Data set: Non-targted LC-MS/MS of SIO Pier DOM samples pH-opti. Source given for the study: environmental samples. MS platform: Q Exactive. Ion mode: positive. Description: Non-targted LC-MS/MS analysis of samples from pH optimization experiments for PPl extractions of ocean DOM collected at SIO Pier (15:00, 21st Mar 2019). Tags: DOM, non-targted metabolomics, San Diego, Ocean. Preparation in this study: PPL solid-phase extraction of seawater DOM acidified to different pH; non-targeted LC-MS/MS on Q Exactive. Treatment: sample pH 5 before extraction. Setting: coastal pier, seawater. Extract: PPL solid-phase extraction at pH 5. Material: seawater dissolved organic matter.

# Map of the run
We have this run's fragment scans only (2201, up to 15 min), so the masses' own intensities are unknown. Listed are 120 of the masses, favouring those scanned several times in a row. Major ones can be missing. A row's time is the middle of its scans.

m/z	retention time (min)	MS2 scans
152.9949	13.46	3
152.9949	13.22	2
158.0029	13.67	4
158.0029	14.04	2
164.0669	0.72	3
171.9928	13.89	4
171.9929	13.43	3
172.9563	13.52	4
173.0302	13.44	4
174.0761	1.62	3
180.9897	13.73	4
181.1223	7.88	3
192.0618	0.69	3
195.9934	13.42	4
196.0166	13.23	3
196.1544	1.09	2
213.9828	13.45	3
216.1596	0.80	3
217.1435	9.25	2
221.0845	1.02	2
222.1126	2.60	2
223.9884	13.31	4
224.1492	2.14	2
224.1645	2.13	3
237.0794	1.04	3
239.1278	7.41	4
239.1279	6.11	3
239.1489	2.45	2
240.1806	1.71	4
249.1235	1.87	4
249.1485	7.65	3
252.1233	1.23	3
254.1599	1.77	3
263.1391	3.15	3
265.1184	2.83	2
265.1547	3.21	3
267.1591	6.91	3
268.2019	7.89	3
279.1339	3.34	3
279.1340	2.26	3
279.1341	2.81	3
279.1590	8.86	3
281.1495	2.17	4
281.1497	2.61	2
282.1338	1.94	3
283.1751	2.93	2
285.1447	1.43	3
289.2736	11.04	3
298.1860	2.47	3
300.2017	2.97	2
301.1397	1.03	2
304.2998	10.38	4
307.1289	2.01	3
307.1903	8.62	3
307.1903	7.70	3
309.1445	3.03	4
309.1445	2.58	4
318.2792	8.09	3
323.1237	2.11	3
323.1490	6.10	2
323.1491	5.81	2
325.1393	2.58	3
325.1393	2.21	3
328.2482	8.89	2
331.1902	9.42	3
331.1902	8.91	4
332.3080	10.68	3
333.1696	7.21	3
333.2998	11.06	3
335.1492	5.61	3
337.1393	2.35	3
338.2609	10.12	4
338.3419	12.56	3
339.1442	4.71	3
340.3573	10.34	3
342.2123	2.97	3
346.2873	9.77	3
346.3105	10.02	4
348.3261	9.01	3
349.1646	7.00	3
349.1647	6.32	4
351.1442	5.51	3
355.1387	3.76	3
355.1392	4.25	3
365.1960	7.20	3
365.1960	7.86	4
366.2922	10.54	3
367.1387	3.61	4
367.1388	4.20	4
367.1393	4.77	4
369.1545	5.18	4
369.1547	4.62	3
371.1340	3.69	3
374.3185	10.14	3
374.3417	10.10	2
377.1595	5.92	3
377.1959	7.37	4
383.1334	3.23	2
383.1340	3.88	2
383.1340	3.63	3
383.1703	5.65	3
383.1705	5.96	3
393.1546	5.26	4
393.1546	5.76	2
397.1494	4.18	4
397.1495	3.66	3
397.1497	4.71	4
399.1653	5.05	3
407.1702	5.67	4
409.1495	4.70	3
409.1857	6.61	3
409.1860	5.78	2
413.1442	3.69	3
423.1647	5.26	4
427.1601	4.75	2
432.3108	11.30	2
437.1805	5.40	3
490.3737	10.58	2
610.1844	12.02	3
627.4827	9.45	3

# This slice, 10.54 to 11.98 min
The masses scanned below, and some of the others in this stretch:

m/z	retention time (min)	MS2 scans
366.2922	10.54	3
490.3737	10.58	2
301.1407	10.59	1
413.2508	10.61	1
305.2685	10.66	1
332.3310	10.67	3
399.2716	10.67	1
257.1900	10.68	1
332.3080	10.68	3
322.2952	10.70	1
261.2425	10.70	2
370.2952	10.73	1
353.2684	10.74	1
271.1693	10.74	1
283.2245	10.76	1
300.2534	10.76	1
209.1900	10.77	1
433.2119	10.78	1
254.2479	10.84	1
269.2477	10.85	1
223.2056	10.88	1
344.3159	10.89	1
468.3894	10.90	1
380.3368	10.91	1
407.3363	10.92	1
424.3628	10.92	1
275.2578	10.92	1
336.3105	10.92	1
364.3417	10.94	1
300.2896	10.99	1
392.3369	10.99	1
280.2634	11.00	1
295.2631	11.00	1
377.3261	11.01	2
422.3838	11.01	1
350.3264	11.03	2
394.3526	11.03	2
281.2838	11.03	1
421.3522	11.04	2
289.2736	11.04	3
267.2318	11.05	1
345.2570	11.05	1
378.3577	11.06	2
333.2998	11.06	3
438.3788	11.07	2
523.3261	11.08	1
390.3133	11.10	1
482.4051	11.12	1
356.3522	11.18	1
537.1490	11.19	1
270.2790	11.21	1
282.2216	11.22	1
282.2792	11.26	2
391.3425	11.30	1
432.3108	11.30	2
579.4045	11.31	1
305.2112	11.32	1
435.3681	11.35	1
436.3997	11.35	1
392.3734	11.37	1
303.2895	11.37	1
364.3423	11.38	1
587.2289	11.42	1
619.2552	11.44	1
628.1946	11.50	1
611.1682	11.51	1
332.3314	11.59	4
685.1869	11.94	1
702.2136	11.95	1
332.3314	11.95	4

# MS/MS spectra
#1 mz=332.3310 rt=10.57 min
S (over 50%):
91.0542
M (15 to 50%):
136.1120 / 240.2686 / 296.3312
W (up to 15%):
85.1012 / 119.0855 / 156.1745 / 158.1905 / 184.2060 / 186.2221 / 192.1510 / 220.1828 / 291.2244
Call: Ion formula C23H42N+; adduct and structure open. Likely class: Benzene and substituted derivatives.
Peak formulas, by exact mass: 85.1012 = C6H13+; 91.0542 = C7H7+; 119.0855 = C9H11+; 136.1120 = C9H14N+ loss of C14H28; 156.1745 = C10H22N+ loss of C13H20; 158.1905 = C10H24N+ loss of C13H18; 184.2060 = C12H26N+ loss of C11H16; 186.2221 = C12H28N+ loss of C11H14; 240.2686 = C16H34N+ loss of C7H8

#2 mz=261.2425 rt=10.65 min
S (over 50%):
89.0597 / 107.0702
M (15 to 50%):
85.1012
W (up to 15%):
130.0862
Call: [M+H]+ of C15H32O3; probably 2-(2-undecoxyethoxy)ethanol, CCCCCCCCCCCOCCOCCO or a near isomer. Likely class: Organooxygen compounds.
Peak formulas, by exact mass: 85.1012 = C6H13+ loss of C9H20O3; 107.0702 = C4H11O3+ loss of C11H22

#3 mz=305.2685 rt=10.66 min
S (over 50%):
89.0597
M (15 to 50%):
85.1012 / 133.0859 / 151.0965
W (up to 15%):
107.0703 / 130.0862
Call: [M+H]+ of C17H36O4; probably 2-[2-(2-undecoxyethoxy)ethoxy]ethanol, CCCCCCCCCCCOCCOCCOCCO or a near isomer. Likely class: Organooxygen compounds.
Peak formulas, by exact mass: 85.1012 = C6H13+; 107.0703 = C4H11O3+ loss of C13H26O; 151.0965 = C6H15O4+ loss of C11H22

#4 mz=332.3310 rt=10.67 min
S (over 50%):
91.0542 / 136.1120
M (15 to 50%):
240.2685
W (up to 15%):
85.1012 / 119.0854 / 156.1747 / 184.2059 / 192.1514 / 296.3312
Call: Ranked ion formulas (unconfirmed): C23H42N+ 0.85. Under C23H42N+: peaks explained: 240.2685 C16H34N+, 184.2059 C12H26N+, 156.1747 C10H22N+, 136.1120 C9H14N+, 119.0854 C9H11+, 91.0542 C7H7+, 85.1012 C6H13+.

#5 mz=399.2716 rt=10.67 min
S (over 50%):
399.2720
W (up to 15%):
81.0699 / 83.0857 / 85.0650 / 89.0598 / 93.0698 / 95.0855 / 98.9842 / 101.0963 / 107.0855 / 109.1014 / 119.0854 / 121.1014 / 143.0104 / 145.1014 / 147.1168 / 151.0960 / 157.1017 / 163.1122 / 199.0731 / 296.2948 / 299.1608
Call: Low-mass fragments fit 147.1168 C11H15+, 145.1014 C11H13+, 121.1014 C9H13+, 119.0854 C9H11+, 109.1014 C8H13+, 107.0855 C8H11+, 101.0963 C6H13O+, 95.0855 C7H11+, 93.0698 C7H9+, 89.0598 C4H9O2+, 85.0650 C5H9O+, 83.0857 C6H11+, 81.0699 C6H9+. Possible markers: 89.0598 (polyethylene glycol unit).

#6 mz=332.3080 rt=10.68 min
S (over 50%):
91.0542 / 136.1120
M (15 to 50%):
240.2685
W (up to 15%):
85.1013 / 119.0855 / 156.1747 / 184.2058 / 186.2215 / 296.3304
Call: Low-mass fragments fit 156.1747 C10H22N+, 119.0855 C9H11+, 91.0542 C7H7+, 85.1013 C6H13+. Possible markers: 91.0542 (benzyl or tropylium).

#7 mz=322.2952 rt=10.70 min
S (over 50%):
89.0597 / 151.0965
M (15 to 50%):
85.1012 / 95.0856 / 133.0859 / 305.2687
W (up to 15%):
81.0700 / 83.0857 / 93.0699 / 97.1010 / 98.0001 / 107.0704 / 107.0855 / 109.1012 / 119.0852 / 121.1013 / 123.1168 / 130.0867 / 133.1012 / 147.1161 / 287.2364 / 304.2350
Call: Comes out with scan 3, and the two masses fit one molecule, C17H36O4, as [M+H]+ there and [M+NH4]+ here. Tentatively 2-[2-(2-undecoxyethoxy)ethoxy]ethanol, CCCCCCCCCCCOCCOCCOCCO or a related isomer (C17H36O4, [M+NH4]+).
Peak formulas, by exact mass: 81.0700 = C6H9+; 83.0857 = C6H11+; 85.1012 = C6H13+; 93.0699 = C7H9+; 95.0856 = C7H11+; 97.1010 = C7H13+; 107.0704 = C4H11O3+; 107.0855 = C8H11+; 109.1012 = C8H13+; 119.0852 = C9H11+; 121.1013 = C9H13+; 123.1168 = C9H15+; 133.1012 = C10H13+; 147.1161 = C11H15+; 151.0965 = C6H15O4+ loss of C11H25N; 305.2687 = C17H37O4+ loss of NH3

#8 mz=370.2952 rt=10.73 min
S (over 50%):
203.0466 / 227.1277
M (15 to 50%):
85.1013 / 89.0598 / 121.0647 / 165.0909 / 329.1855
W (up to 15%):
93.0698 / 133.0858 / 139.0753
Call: C21H40NO4+; most likely C21H36O4 as [M+NH4]+. No structure assigned.
Peak formulas, by exact mass: 85.1013 = C6H13+; 93.0698 = C7H9+; 121.0647 = C8H9O+; 139.0753 = C8H11O2+; 165.0909 = C10H13O2+; 227.1277 = C12H19O4+ loss of C9H21N
Structure candidates for C21H36O4 [M+NH4]+, most likely first: CCCCCCC(C)(C)c1ccc(OCCOCCOCCO)cc1 19%; 2-[2-[2-(4-nonylphenoxy)ethoxy]ethoxy]ethanol, CCCCCCCCCc1ccc(OCCOCCOCCO)cc1 4%; something else 77%

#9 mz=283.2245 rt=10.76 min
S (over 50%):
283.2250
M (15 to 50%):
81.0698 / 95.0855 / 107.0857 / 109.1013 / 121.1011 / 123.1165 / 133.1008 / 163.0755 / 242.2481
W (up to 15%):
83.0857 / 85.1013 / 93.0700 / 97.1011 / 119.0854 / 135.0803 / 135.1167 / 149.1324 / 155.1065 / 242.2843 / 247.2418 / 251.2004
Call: Appears at about the same time as scan 2, and the two masses fit one molecule, C15H32O3, as [M+H]+ there and [M+Na]+ here. Tentatively 2-(2-undecoxyethoxy)ethanol, CCCCCCCCCCCOCCOCCO or a related isomer (C15H32O3, [M+Na]+). Likely class: Organooxygen compounds. This ion alone may not settle the call.
Peak formulas, by exact mass: 81.0698 = C6H9+; 83.0857 = C6H11+; 85.1013 = C6H13+ loss of C9H19NaO3; 93.0700 = C7H9+; 95.0855 = C7H11+; 97.1011 = C7H13+; 107.0857 = C8H11+; 109.1013 = C8H13+; 121.1011 = C9H13+; 123.1165 = C9H15+; 135.1167 = C10H15+; 149.1324 = C11H17+; 283.2250 = C15H32NaO3+ (precursor)

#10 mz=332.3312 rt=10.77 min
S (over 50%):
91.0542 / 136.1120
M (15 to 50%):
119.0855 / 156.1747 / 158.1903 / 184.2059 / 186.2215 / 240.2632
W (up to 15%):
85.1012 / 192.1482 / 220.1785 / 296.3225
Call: Ion formula C23H42N+; adduct and structure open. Likely class: Benzene and substituted derivatives.
Peak formulas, by exact mass: 85.1012 = C6H13+; 91.0542 = C7H7+; 119.0855 = C9H11+; 136.1120 = C9H14N+ loss of C14H28; 156.1747 = C10H22N+ loss of C13H20; 158.1903 = C10H24N+ loss of C13H18; 184.2059 = C12H26N+ loss of C11H16; 186.2215 = C12H28N+ loss of C11H14

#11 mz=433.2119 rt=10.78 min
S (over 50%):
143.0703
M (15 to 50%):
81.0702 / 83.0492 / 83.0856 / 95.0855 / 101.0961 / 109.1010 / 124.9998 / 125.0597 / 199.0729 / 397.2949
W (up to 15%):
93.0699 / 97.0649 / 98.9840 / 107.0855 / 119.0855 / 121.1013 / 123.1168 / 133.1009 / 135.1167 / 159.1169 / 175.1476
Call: Low-mass fragments fit 159.1169 C12H15+, 143.0703 C7H11O3+, 135.1167 C10H15+, 133.1009 C10H13+, 125.0597 C7H9O2+, 123.1168 C9H15+, 121.1013 C9H13+, 119.0855 C9H11+, 109.1010 C8H13+, 107.0855 C8H11+, 101.0961 C6H13O+, 97.0649 C6H9O+, 95.0855 C7H11+, 93.0699 C7H9+, 83.0856 C6H11+, 83.0492 C5H7O+, 81.0702 C6H9+.

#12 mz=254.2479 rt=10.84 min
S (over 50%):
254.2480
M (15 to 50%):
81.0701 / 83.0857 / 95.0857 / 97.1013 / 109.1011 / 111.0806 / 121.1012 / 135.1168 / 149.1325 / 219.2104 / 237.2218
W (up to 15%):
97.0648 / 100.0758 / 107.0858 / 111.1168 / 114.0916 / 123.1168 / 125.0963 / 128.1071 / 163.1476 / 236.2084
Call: C16H32NO+; most likely C16H31NO as [M+H]+. No structure assigned. Likely class: Fatty Acyls.
Peak formulas, by exact mass: 81.0701 = C6H9+ loss of C10H23NO; 83.0857 = C6H11+ loss of C10H21NO; 95.0857 = C7H11+ loss of C9H21NO; 97.0648 = C6H9O+ loss of C10H23N; 97.1013 = C7H13+ loss of C9H19NO; 100.0758 = C5H10NO+ loss of C11H22; 107.0858 = C8H11+; 109.1011 = C8H13+ loss of C8H19NO; 111.0806 = C7H11O+ loss of C9H21N; 111.1168 = C8H15+ loss of C8H17NO; 114.0916 = C6H12NO+ loss of C10H20; 121.1012 = C9H13+; 123.1168 = C9H15+ loss of C7H17NO; 125.0963 = C8H13O+ loss of C8H19N; 128.1071 = C7H14NO+ loss of C9H18; 135.1168 = C10H15+; 219.2104 = C16H27+ loss of H2O + NH3; 237.2218 = C16H29O+ loss of NH3; 254.2480 = C16H32NO+ (precursor)

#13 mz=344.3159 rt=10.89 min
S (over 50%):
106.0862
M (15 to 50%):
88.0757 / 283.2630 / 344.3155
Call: [M+H]+ of C20H41NO3; probably N,N-bis(2-hydroxyethyl)hexadecanamide, CCCCCCCCCCCCCCCC(=O)N(CCO)CCO or a near isomer. Likely class: Fatty Acyls.
Peak formulas, by exact mass: 88.0757 = C4H10NO+; 106.0862 = C4H12NO2+; 283.2630 = C18H35O2+ loss of C2H7NO; 344.3155 = C20H42NO3+ (precursor)

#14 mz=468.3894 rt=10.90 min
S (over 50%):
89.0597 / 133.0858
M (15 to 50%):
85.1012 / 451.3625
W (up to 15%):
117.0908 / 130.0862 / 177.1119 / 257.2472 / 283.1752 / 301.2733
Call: C24H54NO7+; most likely C24H50O7 as [M+NH4]+. No structure assigned. Likely class: Organooxygen compounds.
Peak formulas, by exact mass: 85.1012 = C6H13+; 117.0908 = C6H13O2+; 257.2472 = C16H33O2+; 283.1752 = C12H27O7+ loss of C12H27N; 451.3625 = C24H51O7+ loss of NH3
Structure candidates for C24H50O7 [M+NH4]+, most likely first: Hexaethylene glycol monododecyl ether, CCCCCCCCCCCCOCCOCCOCCOCCOCCOCCO 38%; CCCCCCCCCCC(C)OCCOCCOCCOCCOCCOCCO (in silico) 5%; something else 57%

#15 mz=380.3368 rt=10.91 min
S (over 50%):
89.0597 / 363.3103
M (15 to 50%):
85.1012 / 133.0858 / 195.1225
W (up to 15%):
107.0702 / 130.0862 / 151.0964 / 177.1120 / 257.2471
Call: [M+NH4]+ of C20H42O5; probably 3,6,9,12-Tetraoxatetracosan-1-ol, CCCCCCCCCCCCOCCOCCOCCOCCO or a near isomer. Likely class: Organooxygen compounds.
Peak formulas, by exact mass: 85.1012 = C6H13+; 107.0702 = C4H11O3+; 151.0964 = C6H15O4+; 195.1225 = C8H19O5+ loss of C12H27N; 363.3103 = C20H43O5+ loss of NH3

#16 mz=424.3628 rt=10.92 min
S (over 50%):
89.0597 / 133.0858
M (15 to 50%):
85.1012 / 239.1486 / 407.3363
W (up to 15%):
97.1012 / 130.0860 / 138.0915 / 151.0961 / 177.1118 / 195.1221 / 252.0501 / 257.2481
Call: [M+NH4]+ of C22H46O6; probably Laureth-5, CCCCCCCCCCCCOCCOCCOCCOCCOCCO or a near isomer. Likely class: Organooxygen compounds.
Peak formulas, by exact mass: 85.1012 = C6H13+; 97.1012 = C7H13+; 151.0961 = C6H15O4+; 195.1221 = C8H19O5+; 239.1486 = C10H23O6+ loss of C12H27N; 407.3363 = C22H47O6+ loss of NH3

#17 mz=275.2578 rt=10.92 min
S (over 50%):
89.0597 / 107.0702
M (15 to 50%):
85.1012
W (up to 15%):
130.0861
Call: [M+H]+ of C16H34O3; probably 2-(2-dodecoxyethoxy)ethanol, CCCCCCCCCCCCOCCOCCO or a near isomer. Likely class: Organooxygen compounds.
Peak formulas, by exact mass: 85.1012 = C6H13+ loss of C10H22O3; 107.0702 = C4H11O3+ loss of C12H24

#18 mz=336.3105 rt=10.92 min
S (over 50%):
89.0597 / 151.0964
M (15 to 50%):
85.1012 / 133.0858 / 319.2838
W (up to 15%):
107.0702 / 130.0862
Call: [M+NH4]+ of C18H38O4; probably Triethylene Glycol Monododecyl Ether, CCCCCCCCCCCCOCCOCCOCCO or a near isomer. Likely class: Organooxygen compounds.
Peak formulas, by exact mass: 85.1012 = C6H13+; 107.0702 = C4H11O3+; 151.0964 = C6H15O4+ loss of C12H27N; 319.2838 = C18H39O4+ loss of NH3

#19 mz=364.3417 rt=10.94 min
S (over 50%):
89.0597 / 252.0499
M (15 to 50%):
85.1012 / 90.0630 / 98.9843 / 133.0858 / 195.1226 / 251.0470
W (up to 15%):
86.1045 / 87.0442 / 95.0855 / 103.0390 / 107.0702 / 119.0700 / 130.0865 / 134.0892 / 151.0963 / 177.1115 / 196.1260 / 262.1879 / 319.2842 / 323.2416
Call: C20H46NO4+; most likely C20H42O4 as [M+NH4]+. No structure assigned.

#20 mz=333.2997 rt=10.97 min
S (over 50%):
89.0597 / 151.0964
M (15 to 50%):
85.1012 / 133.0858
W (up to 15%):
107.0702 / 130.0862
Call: Tentatively 2-[2-(2-tridecoxyethoxy)ethoxy]ethanol, CCCCCCCCCCCCCOCCOCCOCCO or a related isomer (C19H40O4, [M+H]+). Likely class: Organooxygen compounds.
Peak formulas, by exact mass: 85.1012 = C6H13+; 107.0702 = C4H11O3+; 151.0964 = C6H15O4+ loss of C13H26

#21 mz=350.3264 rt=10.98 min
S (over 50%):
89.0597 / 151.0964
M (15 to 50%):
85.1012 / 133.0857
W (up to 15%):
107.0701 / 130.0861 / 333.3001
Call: Appears at about the same time as scan 20, and the two masses fit one molecule, C19H40O4, as [M+H]+ there and [M+NH4]+ here. Tentatively 2-[2-(2-tridecoxyethoxy)ethoxy]ethanol, CCCCCCCCCCCCCOCCOCCOCCO or a related isomer (C19H40O4, [M+NH4]+).
Peak formulas, by exact mass: 85.1012 = C6H13+; 107.0701 = C4H11O3+; 151.0964 = C6H15O4+ loss of C13H29N; 333.3001 = C19H41O4+ loss of NH3

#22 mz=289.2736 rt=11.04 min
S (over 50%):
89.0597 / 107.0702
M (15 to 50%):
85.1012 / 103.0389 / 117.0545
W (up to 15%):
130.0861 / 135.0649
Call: C17H37O3+; most likely C17H36O3 as [M+H]+. No structure assigned.
Peak formulas, by exact mass: 85.1012 = C6H13+; 107.0702 = C4H11O3+ loss of C13H26
Structure candidates for C17H36O3 [M+H]+, most likely first: 2-(2-tridecoxyethoxy)ethanol, CCCCCCCCCCCCCOCCOCCO 43%; 2-[2-(11-methyldodecoxy)ethoxy]ethanol, CC(C)CCCCCCCCCCOCCOCCO 8%; something else 49%

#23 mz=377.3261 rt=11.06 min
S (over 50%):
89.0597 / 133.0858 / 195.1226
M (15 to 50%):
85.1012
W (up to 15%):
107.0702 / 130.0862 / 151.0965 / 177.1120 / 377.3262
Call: Ion formula C21H45O5+; adduct and structure open.
Peak formulas, by exact mass: 85.1012 = C6H13+; 107.0702 = C4H11O3+; 151.0965 = C6H15O4+; 195.1226 = C8H19O5+ loss of C13H26; 377.3262 = C21H45O5+ (precursor)

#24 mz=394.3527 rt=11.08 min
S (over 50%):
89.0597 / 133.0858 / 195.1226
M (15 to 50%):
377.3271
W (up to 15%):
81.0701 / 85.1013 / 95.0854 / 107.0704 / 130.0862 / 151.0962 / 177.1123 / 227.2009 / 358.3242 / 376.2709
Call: C21H48NO5+; most likely C21H44O5 as [M+NH4]+. No structure assigned. Likely class: Organooxygen compounds.
Peak formulas, by exact mass: 81.0701 = C6H9+; 85.1013 = C6H13+; 95.0854 = C7H11+; 107.0704 = C4H11O3+; 151.0962 = C6H15O4+; 195.1226 = C8H19O5+ loss of C13H29N
Structure candidates for C21H44O5 [M+NH4]+, most likely first: 2-[2-[2-(2-tridecoxyethoxy)ethoxy]ethoxy]ethanol, CCCCCCCCCCCCCOCCOCCOCCOCCO 13%; 2-[2-[2-(2-tridecan-7-yloxyethoxy)ethoxy]ethoxy]ethanol, CCCCCCC(CCCCCC)OCCOCCOCCOCCO 6%; CCCCCCCCCCCC(C)OCCOCCOCCOCCO (in silico) 4%; something else 77%

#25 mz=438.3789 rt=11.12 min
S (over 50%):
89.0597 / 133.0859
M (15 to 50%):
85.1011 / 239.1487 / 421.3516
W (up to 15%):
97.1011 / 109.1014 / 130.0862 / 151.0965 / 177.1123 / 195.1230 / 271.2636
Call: C23H52NO6+; most likely C23H48O6 as [M+NH4]+. No structure assigned. Likely class: Organooxygen compounds.
Peak formulas, by exact mass: 85.1011 = C6H13+; 97.1011 = C7H13+; 109.1014 = C8H13+; 151.0965 = C6H15O4+; 195.1230 = C8H19O5+; 239.1487 = C10H23O6+ loss of C13H29N; 421.3516 = C23H49O6+ loss of NH3

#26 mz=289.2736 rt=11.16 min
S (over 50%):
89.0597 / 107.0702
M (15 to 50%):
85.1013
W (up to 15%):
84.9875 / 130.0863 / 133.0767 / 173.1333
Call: C17H37O3+; most likely C17H36O3 as [M+H]+. No structure assigned.
Peak formulas, by exact mass: 85.1013 = C6H13+; 107.0702 = C4H11O3+ loss of C13H26
Structure candidates for C17H36O3 [M+H]+, most likely first: 2-(2-tridecoxyethoxy)ethanol, CCCCCCCCCCCCCOCCOCCO 39%; 2-[2-(11-methyldodecoxy)ethoxy]ethanol, CC(C)CCCCCCCCCCOCCOCCO 4%; something else 57%

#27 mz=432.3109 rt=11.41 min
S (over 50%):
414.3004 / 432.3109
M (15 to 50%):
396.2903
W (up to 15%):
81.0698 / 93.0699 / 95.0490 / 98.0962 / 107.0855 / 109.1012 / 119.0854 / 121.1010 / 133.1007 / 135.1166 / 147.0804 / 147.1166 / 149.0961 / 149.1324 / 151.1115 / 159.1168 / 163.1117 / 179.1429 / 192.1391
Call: Ion formula C26H42NO4+; adduct and structure open.
Peak formulas, by exact mass: 81.0698 = C6H9+; 93.0699 = C7H9+; 95.0490 = C6H7O+; 98.0962 = C6H12N+; 107.0855 = C8H11+; 109.1012 = C8H13+; 119.0854 = C9H11+; 121.1010 = C9H13+; 133.1007 = C10H13+; 135.1166 = C10H15+; 147.0804 = C10H11O+; 147.1166 = C11H15+; 149.0961 = C10H13O+; 149.1324 = C11H17+; 151.1115 = C10H15O+; 159.1168 = C12H15+; 163.1117 = C11H15O+; 179.1429 = C12H19O+; 192.1391 = C12H18NO+; 396.2903 = C26H38NO2+ loss of 2 H2O; 414.3004 = C26H40NO3+ loss of H2O; 432.3109 = C26H42NO4+ (precursor)

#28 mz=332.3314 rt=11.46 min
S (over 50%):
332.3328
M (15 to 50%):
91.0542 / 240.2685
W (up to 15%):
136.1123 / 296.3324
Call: Ion formula C23H42N+; adduct and structure open. Likely class: Benzene and substituted derivatives.
Peak formulas, by exact mass: 91.0542 = C7H7+; 136.1123 = C9H14N+ loss of C14H28; 240.2685 = C16H34N+ loss of C7H8; 332.3328 = C23H42N+ (precursor)

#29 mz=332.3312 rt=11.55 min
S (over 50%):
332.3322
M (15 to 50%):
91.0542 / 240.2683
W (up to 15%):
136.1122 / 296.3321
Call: Ion formula C23H42N+; adduct and structure open.
Peak formulas, by exact mass: 91.0542 = C7H7+; 136.1122 = C9H14N+ loss of C14H28; 240.2683 = C16H34N+ loss of C7H8; 332.3322 = C23H42N+ (precursor)

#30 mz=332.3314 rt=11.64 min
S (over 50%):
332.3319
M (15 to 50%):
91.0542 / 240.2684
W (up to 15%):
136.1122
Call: Ion formula C23H42N+; adduct and structure open.
Peak formulas, by exact mass: 91.0542 = C7H7+; 136.1122 = C9H14N+ loss of C14H28; 240.2684 = C16H34N+ loss of C7H8; 332.3319 = C23H42N+ (precursor)

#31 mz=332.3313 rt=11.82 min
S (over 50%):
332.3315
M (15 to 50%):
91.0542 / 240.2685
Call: Ion formula C23H42N+; adduct and structure open. Likely class: Benzene and substituted derivatives.
Peak formulas, by exact mass: 91.0542 = C7H7+; 240.2685 = C16H34N+ loss of C7H8; 332.3315 = C23H42N+ (precursor)

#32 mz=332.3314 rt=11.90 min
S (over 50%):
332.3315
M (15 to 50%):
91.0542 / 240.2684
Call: Ion formula C23H42N+; adduct and structure open.
Peak formulas, by exact mass: 91.0542 = C7H7+; 240.2684 = C16H34N+ loss of C7H8; 332.3315 = C23H42N+ (precursor)

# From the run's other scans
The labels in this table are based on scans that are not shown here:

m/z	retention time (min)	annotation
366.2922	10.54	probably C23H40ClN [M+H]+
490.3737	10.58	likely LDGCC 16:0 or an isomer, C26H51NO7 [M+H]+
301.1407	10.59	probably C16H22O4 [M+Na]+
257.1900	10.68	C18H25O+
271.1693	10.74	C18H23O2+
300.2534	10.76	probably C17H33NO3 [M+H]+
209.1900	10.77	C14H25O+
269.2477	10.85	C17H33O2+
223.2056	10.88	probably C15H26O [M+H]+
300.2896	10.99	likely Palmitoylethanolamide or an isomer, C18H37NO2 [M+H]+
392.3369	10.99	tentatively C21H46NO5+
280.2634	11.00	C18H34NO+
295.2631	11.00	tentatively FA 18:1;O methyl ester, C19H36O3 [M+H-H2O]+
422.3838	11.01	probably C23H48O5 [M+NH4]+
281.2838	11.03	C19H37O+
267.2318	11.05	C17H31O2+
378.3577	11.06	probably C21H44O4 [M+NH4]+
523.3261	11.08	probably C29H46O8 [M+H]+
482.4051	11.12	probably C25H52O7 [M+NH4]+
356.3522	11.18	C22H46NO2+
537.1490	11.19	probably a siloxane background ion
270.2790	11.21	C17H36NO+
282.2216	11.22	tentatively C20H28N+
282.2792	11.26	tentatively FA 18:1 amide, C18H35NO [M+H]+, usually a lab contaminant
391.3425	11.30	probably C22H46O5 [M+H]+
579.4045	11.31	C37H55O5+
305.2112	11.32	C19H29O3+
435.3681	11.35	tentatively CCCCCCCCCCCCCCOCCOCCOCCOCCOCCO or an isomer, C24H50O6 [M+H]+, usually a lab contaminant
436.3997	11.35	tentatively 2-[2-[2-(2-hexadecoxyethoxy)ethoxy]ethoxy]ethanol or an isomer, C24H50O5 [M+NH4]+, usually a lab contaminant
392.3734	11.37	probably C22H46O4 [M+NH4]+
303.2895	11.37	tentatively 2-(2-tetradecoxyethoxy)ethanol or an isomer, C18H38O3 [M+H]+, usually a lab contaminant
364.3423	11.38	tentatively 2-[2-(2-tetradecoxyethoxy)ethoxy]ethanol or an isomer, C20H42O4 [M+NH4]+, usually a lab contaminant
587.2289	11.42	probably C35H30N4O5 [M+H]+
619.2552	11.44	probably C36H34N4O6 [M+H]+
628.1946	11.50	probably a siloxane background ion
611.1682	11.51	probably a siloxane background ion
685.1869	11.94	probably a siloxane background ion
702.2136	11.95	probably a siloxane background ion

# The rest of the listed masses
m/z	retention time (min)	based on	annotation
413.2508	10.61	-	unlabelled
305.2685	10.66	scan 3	likely 2-[2-(2-undecoxyethoxy)ethoxy]ethanol or an isomer, C17H36O4 [M+H]+, usually a lab contaminant
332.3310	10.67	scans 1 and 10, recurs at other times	C23H42N+ (perhaps background, or a peak's tail)
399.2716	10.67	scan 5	unlabelled
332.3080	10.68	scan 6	unlabelled
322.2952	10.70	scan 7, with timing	probably [M+NH4]+ of the molecule that gives 305.2685 (likely 2-[2-(2-undecoxyethoxy)ethoxy]ethanol or an isomer), usually a lab contaminant
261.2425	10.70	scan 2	likely 2-(2-undecoxyethoxy)ethanol or an isomer, C15H32O3 [M+H]+, usually a lab contaminant
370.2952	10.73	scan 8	probably C21H36O4 [M+NH4]+
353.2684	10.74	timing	probably [M+H]+ of the molecule that gives 370.2952 (C21H36O4)
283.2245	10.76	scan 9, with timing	probably [M+Na]+ of the molecule that gives 261.2425 (likely 2-(2-undecoxyethoxy)ethanol or an isomer), usually a lab contaminant
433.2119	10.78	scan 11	unlabelled
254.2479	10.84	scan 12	probably C16H31NO [M+H]+
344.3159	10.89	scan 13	likely N,N-bis(2-hydroxyethyl)hexadecanamide or an isomer, C20H41NO3 [M+H]+, usually a lab contaminant
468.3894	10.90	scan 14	probably C24H50O7 [M+NH4]+
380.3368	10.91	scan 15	likely 3,6,9,12-Tetraoxatetracosan-1-ol or an isomer, C20H42O5 [M+NH4]+, usually a lab contaminant
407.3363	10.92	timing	probably [M+H]+ of the molecule that gives 424.3628 (likely Laureth-5 or an isomer), usually a lab contaminant
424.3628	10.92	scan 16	likely Laureth-5 or an isomer, C22H46O6 [M+NH4]+, usually a lab contaminant
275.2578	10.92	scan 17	likely 2-(2-dodecoxyethoxy)ethanol or an isomer, C16H34O3 [M+H]+, usually a lab contaminant
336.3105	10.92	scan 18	likely Triethylene Glycol Monododecyl Ether or an isomer, C18H38O4 [M+NH4]+, usually a lab contaminant
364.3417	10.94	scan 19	probably C20H42O4 [M+NH4]+
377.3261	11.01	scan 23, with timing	probably [M+H]+ of the molecule that gives 394.3526 (C21H44O5)
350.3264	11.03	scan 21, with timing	probably [M+NH4]+ of the molecule that gives 333.2998 (tentatively 2-[2-(2-tridecoxyethoxy)ethoxy]ethanol or an isomer), usually a lab contaminant
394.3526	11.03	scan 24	probably C21H44O5 [M+NH4]+
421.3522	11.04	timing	probably [M+H]+ of the molecule that gives 438.3788 (C23H48O6)
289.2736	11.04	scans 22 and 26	probably C17H36O3 [M+H]+
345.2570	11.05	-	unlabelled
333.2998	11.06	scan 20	tentatively 2-[2-(2-tridecoxyethoxy)ethoxy]ethanol or an isomer, C19H40O4 [M+H]+, usually a lab contaminant
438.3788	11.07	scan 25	probably C23H48O6 [M+NH4]+
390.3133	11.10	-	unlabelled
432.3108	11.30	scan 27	C26H42NO4+
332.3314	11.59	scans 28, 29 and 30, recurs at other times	C23H42N+ (perhaps background, or a peak's tail)
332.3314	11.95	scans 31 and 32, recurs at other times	C23H42N+ (perhaps background, or a peak's tail)

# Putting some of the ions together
- At 10.66 min, 2 masses probably come from one molecule, likely 2-[2-(2-undecoxyethoxy)ethoxy]ethanol or an isomer (C17H36O4), usually a lab contaminant: 305.2685 [M+H]+ and 322.2952 [M+NH4]+.
- At 10.70 min, 2 masses probably come from one molecule, likely 2-(2-undecoxyethoxy)ethanol or an isomer (C15H32O3), usually a lab contaminant: 261.2425 [M+H]+ and 283.2245 [M+Na]+.
- At 10.73 min, 2 masses probably come from one molecule, C21H36O4: 370.2952 [M+NH4]+ and 353.2684 [M+H]+.
- At 10.92 min, 2 masses probably come from one molecule, likely Laureth-5 or an isomer (C22H46O6), usually a lab contaminant: 424.3628 [M+NH4]+ and 407.3363 [M+H]+.
- At 11.03 min, 2 masses probably come from one molecule, C21H44O5: 394.3526 [M+NH4]+ and 377.3261 [M+H]+.
- At 11.06 min, 2 masses probably come from one molecule, tentatively 2-[2-(2-tridecoxyethoxy)ethoxy]ethanol or an isomer (C19H40O4), usually a lab contaminant: 333.2998 [M+H]+ and 350.3264 [M+NH4]+.
- At 11.07 min, 2 masses probably come from one molecule, C23H48O6: 438.3788 [M+NH4]+ and 421.3522 [M+H]+.